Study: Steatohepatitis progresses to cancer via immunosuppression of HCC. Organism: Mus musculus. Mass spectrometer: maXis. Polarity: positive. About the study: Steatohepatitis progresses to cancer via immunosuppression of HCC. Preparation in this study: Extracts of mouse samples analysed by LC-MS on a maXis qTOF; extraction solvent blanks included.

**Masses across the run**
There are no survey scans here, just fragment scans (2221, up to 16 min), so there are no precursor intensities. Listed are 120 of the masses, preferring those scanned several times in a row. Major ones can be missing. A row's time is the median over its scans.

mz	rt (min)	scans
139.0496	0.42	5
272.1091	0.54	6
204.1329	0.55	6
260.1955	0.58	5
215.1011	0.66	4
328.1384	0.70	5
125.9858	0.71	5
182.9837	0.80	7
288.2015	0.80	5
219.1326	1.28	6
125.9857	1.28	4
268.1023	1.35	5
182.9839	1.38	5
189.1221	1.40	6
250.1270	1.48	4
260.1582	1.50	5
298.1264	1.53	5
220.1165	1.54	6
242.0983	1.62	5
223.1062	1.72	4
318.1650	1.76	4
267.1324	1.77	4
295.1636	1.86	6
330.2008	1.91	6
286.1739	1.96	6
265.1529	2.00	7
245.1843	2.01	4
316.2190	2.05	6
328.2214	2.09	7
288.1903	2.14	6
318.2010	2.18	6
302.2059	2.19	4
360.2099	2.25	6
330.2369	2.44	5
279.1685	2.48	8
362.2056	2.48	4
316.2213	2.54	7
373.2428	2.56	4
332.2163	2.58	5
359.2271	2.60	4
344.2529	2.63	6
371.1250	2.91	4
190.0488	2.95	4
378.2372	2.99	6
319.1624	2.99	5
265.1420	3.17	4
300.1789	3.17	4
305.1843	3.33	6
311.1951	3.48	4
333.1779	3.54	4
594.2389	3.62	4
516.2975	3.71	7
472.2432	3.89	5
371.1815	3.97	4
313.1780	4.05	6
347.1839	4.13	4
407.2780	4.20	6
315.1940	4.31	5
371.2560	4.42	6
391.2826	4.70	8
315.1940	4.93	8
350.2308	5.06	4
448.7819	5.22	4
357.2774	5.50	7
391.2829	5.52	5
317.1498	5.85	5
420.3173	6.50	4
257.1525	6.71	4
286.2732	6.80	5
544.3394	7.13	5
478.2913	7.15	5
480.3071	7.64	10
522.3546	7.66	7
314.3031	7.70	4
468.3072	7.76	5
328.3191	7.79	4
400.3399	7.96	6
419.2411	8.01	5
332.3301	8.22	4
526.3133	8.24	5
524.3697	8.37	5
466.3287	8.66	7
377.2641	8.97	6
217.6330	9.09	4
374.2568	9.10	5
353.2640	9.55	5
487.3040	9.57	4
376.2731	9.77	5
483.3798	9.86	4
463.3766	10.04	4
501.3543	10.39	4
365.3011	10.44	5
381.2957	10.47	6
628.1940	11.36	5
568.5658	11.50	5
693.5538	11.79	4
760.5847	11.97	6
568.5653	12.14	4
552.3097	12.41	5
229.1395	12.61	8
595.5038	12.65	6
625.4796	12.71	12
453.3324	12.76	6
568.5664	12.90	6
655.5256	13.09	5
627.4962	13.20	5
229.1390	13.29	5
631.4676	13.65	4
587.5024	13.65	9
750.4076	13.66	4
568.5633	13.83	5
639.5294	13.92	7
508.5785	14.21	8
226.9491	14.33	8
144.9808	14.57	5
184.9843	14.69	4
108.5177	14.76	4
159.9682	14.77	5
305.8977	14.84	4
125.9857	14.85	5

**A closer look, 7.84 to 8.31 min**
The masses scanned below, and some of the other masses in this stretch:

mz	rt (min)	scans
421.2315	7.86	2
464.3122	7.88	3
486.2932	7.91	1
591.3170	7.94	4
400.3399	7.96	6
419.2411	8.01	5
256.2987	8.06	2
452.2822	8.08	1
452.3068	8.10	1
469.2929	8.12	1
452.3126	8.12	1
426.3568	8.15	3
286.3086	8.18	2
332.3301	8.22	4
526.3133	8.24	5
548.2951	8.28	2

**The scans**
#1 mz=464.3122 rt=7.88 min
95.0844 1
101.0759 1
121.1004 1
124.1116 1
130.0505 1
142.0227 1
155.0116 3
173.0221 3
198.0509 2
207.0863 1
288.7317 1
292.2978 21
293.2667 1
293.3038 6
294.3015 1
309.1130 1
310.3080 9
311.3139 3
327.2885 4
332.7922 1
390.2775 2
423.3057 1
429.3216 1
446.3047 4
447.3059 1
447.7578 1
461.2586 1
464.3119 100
A weak lead: LPE O-18:2, C23H46NO6P, [M+H]+.
Assigned peaks:
  130.0505: C5H8NO3+
  198.0509: C5H13NO5P+
  292.2978: C20H38N+
  310.3080: C20H40NO+
  327.2885: C20H39O3+
  390.2775: C20H41NO4P+ (C3H6O2 lost)
  446.3047: C23H45NO5P+ (H2O lost)
  464.3119: precursor

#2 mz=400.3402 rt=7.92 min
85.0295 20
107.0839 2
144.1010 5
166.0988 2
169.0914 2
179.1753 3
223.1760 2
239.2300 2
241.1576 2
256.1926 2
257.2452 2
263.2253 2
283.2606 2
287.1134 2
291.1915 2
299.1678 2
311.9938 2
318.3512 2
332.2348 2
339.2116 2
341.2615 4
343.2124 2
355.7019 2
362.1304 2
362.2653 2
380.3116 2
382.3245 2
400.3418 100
Tentative composition C23H46NO4+. Class: Fatty Acyls.
Assigned peaks:
  85.0295: C4H5O2+
  107.0839: C8H11+
  144.1010: C7H14NO2+
  256.1926: C14H26NO3+
  257.2452: C16H33O2+
  283.2606: C18H35O2+
  400.3418: precursor

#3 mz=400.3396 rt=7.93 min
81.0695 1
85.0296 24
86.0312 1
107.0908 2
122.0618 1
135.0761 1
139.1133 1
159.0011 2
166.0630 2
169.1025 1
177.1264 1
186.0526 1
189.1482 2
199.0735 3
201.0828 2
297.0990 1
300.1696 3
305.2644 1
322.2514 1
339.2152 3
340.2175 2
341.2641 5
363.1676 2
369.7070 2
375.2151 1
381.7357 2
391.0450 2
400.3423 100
Tentative composition C23H46NO4+.
Assigned peaks:
  81.0695: C6H9+
  85.0296: C4H5O2+
  139.1133: C9H15O+
  169.1025: C13H13+
  177.1264: C12H17O+
  189.1482: C10H21O3+
  400.3423: precursor

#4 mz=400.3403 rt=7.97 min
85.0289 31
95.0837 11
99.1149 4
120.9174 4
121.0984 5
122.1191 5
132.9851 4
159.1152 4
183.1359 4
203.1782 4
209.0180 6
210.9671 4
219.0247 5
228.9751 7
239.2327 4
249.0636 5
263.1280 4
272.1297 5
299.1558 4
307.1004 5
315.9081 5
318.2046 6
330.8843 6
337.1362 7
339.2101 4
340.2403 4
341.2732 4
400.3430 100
The ion is C23H46NO4+. This scan alone may not settle the call.

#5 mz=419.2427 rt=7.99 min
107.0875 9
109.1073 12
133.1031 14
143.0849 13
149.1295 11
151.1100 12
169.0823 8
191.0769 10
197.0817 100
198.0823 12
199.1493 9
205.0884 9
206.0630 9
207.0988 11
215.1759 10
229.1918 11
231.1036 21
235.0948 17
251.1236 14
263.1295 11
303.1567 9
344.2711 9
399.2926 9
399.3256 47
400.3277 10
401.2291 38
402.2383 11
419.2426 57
Tentative composition C24H35O6+.
Ranked candidates for C24H34O6 [M+H]+:
  33% Mexrenoic acid, COC(=O)C1CC2=CC(=O)CCC2(C)C2CCC3(C)C(CCC3(O)CCC(=O)O)C12
  67% other
Assigned peaks:
  143.0849: C11H11+
  151.1100: C10H15O+
  197.0817: C10H13O4+
  199.1493: C15H19+
  231.1036: C14H15O3+
  235.0948: C13H15O4+
  263.1295: C15H19O4+
  303.1567: C18H23O4+
  401.2291: C24H33O5+ (H2O lost)
  419.2426: precursor

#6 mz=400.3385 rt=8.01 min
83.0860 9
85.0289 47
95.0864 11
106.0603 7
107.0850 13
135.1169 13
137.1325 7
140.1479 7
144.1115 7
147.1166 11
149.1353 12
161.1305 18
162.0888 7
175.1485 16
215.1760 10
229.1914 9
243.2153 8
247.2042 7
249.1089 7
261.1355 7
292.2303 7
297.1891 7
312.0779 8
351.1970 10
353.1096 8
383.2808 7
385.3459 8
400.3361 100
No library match. No confident formula. Fragments with one fitting formula: 144.1115 C6H14N3O+, 135.1169 C10H15+, 95.0864 C7H11+, 85.0289 C4H5O2+, 83.0860 C6H11+.

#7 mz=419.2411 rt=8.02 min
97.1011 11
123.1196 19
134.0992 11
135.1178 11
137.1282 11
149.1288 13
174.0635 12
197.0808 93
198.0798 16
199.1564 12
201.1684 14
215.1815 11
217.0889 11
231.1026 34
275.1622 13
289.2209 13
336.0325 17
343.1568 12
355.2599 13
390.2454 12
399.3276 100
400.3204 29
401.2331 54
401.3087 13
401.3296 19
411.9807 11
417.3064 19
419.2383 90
The ion is C24H35O6+. This scan alone may not settle the call. Much of the strong signal is not assigned to this ion.

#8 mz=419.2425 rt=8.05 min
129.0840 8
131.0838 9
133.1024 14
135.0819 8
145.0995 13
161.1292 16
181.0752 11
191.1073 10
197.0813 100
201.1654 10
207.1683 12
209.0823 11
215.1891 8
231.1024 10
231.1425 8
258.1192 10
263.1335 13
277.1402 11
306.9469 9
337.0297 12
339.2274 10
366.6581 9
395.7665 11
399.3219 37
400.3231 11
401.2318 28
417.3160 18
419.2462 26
The ion is C24H35O6+. This scan alone may not settle the call.
Ranked candidates for C24H34O6 [M+H]+:
  22% Mexrenoic acid, COC(=O)C1CC2=CC(=O)CCC2(C)C2CCC3(C)C(CCC3(O)CCC(=O)O)C12
  6% CJ-13, COc1cc(OC)c2c(c1)C(CCCCCCC1CCC3(CCC(C)O3)O1)OC2=O
  72% other
Assigned peaks:
  131.0838: C10H11+
  133.1024: C10H13+
  135.0819: C9H11O+
  145.0995: C11H13+
  191.1073: C12H15O2+
  197.0813: C10H13O4+
  201.1654: C15H21+
  209.0823: C11H13O4+
  231.1024: C14H15O3+
  277.1402: C16H21O4+
  401.2318: C24H33O5+ (H2O lost)
  419.2462: precursor

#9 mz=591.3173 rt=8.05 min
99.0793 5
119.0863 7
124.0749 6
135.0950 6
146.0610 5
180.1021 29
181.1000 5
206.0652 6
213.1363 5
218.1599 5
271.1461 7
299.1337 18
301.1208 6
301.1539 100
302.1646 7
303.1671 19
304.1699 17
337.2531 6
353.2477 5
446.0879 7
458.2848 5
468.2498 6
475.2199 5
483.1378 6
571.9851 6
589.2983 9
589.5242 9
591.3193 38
Tentative composition C33H43N4O6+. Class: Tetrapyrroles and derivatives.
Assigned peaks:
  99.0793: C6H11O+
  119.0863: C9H11+
  124.0749: C7H10NO+
  146.0610: C9H8NO+
  180.1021: C10H14NO2+
  181.1000: C14H13+
  206.0652: C7H12NO6+
  299.1337: C12H19N4O5+
  301.1539: C17H21N2O3+
  302.1646: C20H20N3+
  304.1699: C21H22NO+
  337.2531: C24H33O+
  353.2477: C24H33O2+
  458.2848: C27H40NO5+
  475.2199: C28H31N2O5+
  591.3193: precursor

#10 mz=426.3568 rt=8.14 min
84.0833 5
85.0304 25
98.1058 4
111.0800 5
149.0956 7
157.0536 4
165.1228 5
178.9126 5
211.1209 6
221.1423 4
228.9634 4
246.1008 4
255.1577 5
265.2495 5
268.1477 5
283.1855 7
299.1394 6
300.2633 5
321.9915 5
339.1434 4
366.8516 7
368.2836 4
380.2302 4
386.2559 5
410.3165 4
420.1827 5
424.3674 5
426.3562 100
The ion is C25H48NO4+. This scan alone may not settle the call.

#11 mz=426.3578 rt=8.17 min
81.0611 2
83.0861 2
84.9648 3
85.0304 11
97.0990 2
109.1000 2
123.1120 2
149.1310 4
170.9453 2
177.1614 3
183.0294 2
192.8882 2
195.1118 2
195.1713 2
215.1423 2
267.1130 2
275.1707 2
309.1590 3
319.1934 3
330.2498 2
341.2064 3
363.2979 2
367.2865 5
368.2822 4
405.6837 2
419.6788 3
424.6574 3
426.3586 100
Tentative composition C25H48NO4+.

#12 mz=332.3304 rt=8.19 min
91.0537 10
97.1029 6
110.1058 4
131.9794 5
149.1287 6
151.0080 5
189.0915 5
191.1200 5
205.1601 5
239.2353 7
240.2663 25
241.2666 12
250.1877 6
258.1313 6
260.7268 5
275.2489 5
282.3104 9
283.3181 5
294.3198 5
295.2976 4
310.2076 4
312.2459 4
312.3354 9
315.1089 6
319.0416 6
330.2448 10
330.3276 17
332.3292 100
[M]+ of C23H42N; a weak lead is Benzyl-dimethyl-tetradecylammonium, CCCCCCCCCCCCCC[N+](C)(C)Cc1ccccc1 or something close to it.

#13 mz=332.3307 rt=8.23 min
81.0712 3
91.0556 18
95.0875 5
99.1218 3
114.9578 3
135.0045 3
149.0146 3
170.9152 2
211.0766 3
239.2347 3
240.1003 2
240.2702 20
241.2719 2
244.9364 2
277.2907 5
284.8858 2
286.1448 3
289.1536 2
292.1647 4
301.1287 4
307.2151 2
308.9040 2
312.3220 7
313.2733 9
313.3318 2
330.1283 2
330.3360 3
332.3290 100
[M]+ of C23H42N; a weak lead is Benzyl-dimethyl-tetradecylammonium, CCCCCCCCCCCCCC[N+](C)(C)Cc1ccccc1 or something close to it.

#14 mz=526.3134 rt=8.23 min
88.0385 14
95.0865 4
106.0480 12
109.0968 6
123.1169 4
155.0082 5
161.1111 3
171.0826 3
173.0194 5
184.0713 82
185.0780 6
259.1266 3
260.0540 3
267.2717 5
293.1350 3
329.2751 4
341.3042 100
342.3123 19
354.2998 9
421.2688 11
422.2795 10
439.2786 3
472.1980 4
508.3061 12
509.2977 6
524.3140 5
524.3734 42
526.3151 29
A weak lead: LPS 18:0, C24H48NO9P, [M+H]+.
Assigned peaks:
  88.0385: C3H6NO2+
  106.0480: C3H8NO3+
  123.1169: C9H15+
  173.0194: C3H10O6P+
  184.0713: C5H15NO4P+
  341.3042: C21H41O3+
  354.2998: C21H40NO3+
  421.2688: C21H42O6P+
  508.3061: C24H47NO8P+ (H2O lost)
  526.3151: precursor

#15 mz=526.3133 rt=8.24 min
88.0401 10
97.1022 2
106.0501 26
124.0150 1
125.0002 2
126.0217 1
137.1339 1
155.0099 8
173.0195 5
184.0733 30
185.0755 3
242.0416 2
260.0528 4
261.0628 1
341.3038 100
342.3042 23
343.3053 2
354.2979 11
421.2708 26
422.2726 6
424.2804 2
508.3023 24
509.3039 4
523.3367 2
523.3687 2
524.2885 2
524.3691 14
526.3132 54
Likely the lipid LPS 18:0 (C24H48NO9P, [M+H]+).
Assigned peaks:
  88.0401: C3H6NO2+
  106.0501: C3H8NO3+
  155.0099: C3H8O5P+
  173.0195: C3H10O6P+
  184.0733: C5H15NO4P+
  341.3038: C21H41O3+
  354.2979: C21H40NO3+
  421.2708: C21H42O6P+
  508.3023: C24H47NO8P+ (H2O lost)
  526.3132: precursor

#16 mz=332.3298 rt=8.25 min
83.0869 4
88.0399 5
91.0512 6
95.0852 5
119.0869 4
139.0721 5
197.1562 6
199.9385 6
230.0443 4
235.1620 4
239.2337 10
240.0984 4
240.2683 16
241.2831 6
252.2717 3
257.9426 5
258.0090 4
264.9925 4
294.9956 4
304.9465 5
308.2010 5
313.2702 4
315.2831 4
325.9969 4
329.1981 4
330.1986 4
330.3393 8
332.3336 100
[M]+ of C23H42N; probably Benzyl-dimethyl-tetradecylammonium, CCCCCCCCCCCCCC[N+](C)(C)Cc1ccccc1 or a near isomer.

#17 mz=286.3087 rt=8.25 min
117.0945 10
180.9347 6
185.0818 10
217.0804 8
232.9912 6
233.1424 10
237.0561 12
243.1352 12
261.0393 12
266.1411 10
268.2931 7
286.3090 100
Tentative composition C18H40NO+. This scan alone may not settle the call.

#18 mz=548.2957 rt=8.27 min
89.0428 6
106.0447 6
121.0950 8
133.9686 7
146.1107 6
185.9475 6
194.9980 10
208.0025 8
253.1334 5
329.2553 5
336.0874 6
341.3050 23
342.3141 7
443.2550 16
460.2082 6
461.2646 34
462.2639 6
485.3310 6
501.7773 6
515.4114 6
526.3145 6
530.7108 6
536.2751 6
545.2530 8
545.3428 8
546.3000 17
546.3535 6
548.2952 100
Elutes with scan 15, and the two masses fit one molecule, C24H48NO9P, as [M+H]+ there and [M+Na]+ here. The ion is then C24H48NNaO9P+.
Assigned peaks:
  341.3050: C21H41O3+
  342.3141: C22H41NNa+
  460.2082: C19H36NNaO8P+ (C5H12O lost)
  548.2952: precursor

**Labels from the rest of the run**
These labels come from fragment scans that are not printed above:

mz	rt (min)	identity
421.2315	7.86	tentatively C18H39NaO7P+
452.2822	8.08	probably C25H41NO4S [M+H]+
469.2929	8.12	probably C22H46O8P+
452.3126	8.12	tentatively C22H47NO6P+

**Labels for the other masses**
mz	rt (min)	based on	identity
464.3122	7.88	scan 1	tentatively LPE O-18:2, C23H46NO6P [M+H]+
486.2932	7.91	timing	probably [M+Na]+ of the molecule that gives 464.3122 (tentatively LPE O-18:2)
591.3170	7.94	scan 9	tentatively C33H43N4O6+
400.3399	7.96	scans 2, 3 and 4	tentatively C23H46NO4+
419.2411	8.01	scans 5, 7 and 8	tentatively C24H35O6+
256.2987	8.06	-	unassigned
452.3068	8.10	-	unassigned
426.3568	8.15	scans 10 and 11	probably C25H48NO4+
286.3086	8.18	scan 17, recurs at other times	tentatively C18H40NO+ (perhaps background, or a peak's tail)
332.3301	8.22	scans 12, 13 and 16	likely Benzyl-dimethyl-tetradecylammonium or an isomer, C23H42N [M]+, usually a lab contaminant
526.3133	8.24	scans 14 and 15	likely LPS 18:0, C24H48NO9P [M+H]+
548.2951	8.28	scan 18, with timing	probably [M+Na]+ of the molecule that gives 526.3133 (likely LPS 18:0)

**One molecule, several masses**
- At 7.88 min, 2 masses probably come from one molecule, tentatively LPE O-18:2 (C23H46NO6P): 464.3122 [M+H]+ and 486.2932 [M+Na]+.
- At 8.24 min, 2 masses probably come from one molecule, likely LPS 18:0 (C24H48NO9P): 526.3133 [M+H]+ and 548.2951 [M+Na]+.